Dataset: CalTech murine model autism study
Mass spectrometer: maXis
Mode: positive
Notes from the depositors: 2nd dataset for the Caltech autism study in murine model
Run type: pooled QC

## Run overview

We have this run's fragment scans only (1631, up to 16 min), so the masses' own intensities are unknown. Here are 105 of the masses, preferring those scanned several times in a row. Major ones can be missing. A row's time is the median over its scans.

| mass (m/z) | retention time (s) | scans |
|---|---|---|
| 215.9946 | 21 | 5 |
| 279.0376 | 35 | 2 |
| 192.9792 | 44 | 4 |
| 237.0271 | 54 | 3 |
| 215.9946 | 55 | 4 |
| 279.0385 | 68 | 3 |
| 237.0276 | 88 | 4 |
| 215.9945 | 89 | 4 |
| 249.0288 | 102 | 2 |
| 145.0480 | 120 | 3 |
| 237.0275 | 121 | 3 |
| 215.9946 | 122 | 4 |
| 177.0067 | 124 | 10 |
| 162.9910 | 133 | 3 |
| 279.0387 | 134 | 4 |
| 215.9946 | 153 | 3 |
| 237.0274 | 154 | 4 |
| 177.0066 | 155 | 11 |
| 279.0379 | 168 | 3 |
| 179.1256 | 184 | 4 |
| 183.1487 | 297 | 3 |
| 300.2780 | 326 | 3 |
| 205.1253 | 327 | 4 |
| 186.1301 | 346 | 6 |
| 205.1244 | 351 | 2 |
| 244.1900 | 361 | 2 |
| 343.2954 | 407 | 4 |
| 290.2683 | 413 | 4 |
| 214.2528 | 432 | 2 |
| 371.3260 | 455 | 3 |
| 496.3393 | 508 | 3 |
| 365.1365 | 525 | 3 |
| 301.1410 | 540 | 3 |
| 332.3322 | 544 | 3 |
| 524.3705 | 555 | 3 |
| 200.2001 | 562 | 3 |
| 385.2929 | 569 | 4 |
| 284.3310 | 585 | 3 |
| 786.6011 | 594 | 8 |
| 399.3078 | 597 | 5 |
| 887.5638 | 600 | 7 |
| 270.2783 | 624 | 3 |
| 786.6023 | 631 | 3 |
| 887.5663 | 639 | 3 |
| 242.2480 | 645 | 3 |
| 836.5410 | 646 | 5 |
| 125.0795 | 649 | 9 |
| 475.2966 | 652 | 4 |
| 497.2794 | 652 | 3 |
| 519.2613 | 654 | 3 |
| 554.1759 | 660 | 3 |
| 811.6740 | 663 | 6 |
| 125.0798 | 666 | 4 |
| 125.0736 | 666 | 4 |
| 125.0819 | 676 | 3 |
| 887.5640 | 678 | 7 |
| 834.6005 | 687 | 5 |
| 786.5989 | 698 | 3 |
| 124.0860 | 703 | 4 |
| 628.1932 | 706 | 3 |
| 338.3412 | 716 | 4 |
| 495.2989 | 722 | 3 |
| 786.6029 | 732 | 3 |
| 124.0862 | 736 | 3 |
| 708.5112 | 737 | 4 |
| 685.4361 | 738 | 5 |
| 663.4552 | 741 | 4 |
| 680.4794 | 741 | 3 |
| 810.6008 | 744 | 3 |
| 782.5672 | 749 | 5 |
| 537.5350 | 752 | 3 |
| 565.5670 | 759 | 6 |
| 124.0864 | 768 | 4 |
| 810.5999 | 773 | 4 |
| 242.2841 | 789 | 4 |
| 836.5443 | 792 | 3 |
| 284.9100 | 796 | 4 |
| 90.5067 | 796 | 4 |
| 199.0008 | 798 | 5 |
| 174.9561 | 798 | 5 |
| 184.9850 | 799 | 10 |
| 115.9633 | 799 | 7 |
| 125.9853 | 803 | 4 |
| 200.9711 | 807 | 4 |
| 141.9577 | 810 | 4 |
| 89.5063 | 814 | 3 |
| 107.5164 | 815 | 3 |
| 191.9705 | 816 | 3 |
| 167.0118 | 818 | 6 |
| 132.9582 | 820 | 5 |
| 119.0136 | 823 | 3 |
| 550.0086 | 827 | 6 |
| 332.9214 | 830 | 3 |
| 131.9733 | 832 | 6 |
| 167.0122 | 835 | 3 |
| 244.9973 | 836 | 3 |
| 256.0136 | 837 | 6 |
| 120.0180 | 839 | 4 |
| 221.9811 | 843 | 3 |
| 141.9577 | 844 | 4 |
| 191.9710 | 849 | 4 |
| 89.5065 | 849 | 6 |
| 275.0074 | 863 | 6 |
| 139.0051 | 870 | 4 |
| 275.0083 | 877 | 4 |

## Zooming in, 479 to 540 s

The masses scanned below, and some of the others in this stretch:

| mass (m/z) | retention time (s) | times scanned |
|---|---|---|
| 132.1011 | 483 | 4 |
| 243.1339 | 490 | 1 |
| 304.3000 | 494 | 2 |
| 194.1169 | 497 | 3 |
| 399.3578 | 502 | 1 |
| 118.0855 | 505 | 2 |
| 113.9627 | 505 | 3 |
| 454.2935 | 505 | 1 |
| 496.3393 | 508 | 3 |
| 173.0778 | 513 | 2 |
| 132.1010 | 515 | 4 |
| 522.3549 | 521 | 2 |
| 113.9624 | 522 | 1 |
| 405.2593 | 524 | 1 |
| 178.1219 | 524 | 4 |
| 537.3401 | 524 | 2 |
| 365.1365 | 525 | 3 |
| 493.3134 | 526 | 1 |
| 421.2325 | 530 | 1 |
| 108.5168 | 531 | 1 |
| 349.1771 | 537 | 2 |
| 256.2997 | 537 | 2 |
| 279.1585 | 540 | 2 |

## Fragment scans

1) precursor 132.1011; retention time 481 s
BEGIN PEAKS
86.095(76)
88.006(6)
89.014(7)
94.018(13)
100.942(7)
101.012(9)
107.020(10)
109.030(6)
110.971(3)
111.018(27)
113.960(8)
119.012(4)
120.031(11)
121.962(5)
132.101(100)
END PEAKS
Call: Composition C6H14NO2+; not identified further. This scan alone may not settle the call.

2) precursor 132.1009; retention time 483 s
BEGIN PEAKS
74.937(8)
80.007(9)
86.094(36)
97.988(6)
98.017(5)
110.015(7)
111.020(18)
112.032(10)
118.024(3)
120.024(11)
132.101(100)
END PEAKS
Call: Best ion formula, uncertain: C6H14NO2+. This scan alone may not settle the call.

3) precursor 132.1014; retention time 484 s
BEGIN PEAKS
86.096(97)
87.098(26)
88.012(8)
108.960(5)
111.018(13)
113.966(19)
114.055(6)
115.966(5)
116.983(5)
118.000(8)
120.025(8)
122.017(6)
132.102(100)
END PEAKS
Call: Tentatively Leucine, CC(C)CC(N)C(=O)O or a related isomer (C6H13NO2, [M+H]+). Likely class: Carboxylic acids and derivatives. This scan alone may not settle the call.

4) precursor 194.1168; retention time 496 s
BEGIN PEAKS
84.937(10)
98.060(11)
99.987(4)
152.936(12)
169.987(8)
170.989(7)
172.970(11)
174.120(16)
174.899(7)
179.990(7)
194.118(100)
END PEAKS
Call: Best ion formula, uncertain: C11H16NO2+. This scan alone may not settle the call.

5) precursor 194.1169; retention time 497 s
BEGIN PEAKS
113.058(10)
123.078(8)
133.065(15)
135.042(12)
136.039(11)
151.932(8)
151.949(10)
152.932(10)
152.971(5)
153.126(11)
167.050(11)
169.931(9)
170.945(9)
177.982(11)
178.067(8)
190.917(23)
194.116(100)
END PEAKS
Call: Fragment formulas: 136.039 C7H6NO2+, 133.065 C9H9O+, 113.058 C6H9O2+. Likely formula C11H15NO2 ([M+H]+, ion C11H16NO2+).

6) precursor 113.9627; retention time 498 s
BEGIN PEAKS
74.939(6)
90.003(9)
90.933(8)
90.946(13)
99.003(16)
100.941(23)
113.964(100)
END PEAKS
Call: Likely inorganic or metal-containing ion.

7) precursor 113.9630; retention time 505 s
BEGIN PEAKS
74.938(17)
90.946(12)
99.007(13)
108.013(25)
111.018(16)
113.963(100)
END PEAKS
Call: Likely iron adduct ion: FeC2H4NO+. This scan alone may not settle the call.

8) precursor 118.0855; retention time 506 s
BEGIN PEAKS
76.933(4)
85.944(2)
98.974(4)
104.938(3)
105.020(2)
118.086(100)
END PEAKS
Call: Best ion formula, uncertain: C5H12NO2+. This scan alone may not settle the call.

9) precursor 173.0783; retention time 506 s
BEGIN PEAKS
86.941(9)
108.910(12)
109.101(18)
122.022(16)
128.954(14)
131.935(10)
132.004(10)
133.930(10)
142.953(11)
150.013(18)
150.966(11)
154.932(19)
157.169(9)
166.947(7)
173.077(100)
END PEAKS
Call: Best ion formula, uncertain: C6H14NaO4+. The call may need more than this one scan. Some main peaks are unassigned, so the spectrum may be mixed.

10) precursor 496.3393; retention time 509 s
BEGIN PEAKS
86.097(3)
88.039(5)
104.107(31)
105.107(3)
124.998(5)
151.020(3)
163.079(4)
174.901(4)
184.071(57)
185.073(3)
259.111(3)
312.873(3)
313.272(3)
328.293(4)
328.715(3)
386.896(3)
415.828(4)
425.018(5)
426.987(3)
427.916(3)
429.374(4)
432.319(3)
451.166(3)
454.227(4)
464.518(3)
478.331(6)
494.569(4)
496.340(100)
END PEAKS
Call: Fragment formulas: 478.331 C24H49NO6P+, 313.272 C19H37O3+, 104.107 C5H14NO+, 88.039 C3H6NO2+. Composition C24H51NO7P+; not identified further.

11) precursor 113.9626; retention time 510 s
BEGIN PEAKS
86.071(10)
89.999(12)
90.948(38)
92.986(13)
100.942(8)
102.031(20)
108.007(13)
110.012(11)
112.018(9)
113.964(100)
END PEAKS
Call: Likely iron adduct ion: FeC2H4NO+. This scan alone may not settle the call.

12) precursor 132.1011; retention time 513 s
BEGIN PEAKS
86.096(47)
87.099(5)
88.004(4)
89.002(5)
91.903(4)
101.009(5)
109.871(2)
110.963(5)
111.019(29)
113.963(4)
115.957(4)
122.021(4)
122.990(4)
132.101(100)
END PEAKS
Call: Composition C6H14NO2+; not identified further. This scan alone may not settle the call.

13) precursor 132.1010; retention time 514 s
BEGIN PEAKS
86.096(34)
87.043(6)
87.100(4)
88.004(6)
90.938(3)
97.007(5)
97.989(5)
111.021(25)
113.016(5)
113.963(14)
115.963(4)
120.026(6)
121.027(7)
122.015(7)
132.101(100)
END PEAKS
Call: Best ion formula, uncertain: C6H14NO2+.

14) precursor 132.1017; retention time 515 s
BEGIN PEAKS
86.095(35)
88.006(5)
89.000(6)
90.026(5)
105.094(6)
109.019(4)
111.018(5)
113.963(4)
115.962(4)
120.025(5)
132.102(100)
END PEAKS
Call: Likely formula C6H13NO2 ([M+H]+, ion C6H14NO2+).

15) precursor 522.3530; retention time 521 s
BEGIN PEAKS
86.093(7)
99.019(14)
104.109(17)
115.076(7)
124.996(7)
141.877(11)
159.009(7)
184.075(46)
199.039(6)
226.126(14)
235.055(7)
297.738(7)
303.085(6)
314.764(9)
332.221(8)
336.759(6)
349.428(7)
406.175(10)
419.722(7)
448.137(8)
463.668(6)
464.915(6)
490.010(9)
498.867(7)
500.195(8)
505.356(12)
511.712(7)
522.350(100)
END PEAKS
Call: Best ion formula, uncertain: C26H53NO7P+.

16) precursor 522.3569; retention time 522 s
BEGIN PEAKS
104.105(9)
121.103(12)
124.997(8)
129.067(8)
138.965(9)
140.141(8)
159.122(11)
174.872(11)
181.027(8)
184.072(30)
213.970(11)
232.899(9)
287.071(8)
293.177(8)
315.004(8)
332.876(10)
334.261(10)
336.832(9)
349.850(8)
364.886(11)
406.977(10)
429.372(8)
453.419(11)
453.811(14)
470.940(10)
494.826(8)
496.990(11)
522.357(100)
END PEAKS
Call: Composition C26H53NO7P+; not identified further. This scan alone may not settle the call.

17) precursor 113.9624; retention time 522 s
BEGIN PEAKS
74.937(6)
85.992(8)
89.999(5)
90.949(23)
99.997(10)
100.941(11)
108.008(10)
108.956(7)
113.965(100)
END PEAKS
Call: Likely inorganic or metal-containing ion. This scan alone may not settle the call.

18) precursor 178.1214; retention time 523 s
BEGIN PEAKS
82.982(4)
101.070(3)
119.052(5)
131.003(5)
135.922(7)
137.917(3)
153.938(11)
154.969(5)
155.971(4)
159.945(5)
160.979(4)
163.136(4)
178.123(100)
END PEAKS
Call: Best ion formula, uncertain: C11H16NO+. This scan alone may not settle the call.

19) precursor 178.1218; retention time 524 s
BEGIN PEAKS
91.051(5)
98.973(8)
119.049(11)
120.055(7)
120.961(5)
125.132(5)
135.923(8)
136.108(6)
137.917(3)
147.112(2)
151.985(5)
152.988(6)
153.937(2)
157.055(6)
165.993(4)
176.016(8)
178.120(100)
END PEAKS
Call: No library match. Formula: undetermined. Losses from the precursor: C3H9N to 119.049.

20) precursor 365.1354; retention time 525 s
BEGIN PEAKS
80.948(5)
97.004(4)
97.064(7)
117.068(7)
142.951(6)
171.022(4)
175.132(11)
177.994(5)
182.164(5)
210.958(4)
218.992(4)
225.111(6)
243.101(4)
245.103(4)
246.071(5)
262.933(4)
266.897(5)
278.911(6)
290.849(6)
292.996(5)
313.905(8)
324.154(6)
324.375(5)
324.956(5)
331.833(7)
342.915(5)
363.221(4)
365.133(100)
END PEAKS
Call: Composition C20H22NaO5+; not identified further. Another ion of the same compound would help confirm this.

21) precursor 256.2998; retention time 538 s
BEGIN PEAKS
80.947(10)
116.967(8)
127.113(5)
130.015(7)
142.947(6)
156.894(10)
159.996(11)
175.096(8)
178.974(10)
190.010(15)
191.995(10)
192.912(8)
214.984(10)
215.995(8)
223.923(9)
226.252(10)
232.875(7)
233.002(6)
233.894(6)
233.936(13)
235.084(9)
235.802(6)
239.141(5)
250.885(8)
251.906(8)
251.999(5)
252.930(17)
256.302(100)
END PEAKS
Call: Best ion formula, uncertain: C17H38N+.

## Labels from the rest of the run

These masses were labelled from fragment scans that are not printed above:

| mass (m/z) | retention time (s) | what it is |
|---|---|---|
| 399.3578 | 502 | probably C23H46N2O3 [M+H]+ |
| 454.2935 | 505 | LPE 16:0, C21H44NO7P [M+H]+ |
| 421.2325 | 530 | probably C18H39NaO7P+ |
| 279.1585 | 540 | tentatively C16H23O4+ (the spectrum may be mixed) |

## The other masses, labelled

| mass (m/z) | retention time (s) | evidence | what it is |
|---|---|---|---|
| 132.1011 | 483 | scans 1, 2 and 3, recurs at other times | tentatively Leucine or an isomer, C6H13NO2 [M+H]+ (perhaps background, or a peak's tail) |
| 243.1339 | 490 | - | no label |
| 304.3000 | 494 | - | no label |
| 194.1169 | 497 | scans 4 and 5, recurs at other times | probably C11H15NO2 [M+H]+ (perhaps background, or a peak's tail) |
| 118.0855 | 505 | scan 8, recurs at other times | tentatively C5H12NO2+ (perhaps background, or a peak's tail) |
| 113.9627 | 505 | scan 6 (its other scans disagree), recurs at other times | probably an inorganic or metal-containing ion (perhaps background, or a peak's tail) |
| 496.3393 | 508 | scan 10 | probably C24H51NO7P+ |
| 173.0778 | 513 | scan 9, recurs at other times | tentatively C6H14NaO4+ (the spectrum may be mixed) (perhaps background, or a peak's tail) |
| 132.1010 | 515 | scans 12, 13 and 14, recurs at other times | probably C6H13NO2 [M+H]+ (perhaps background, or a peak's tail) |
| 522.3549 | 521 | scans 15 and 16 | tentatively C26H53NO7P+ |
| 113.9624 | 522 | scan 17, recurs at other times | probably an inorganic or metal-containing ion (perhaps background, or a peak's tail) |
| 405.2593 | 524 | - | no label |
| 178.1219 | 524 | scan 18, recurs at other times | tentatively C11H16NO+ (perhaps background, or a peak's tail) |
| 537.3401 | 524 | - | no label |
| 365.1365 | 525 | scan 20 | probably C20H22NaO5+ |
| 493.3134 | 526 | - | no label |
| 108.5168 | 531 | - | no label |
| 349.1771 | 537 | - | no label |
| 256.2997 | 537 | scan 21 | tentatively C17H38N+ |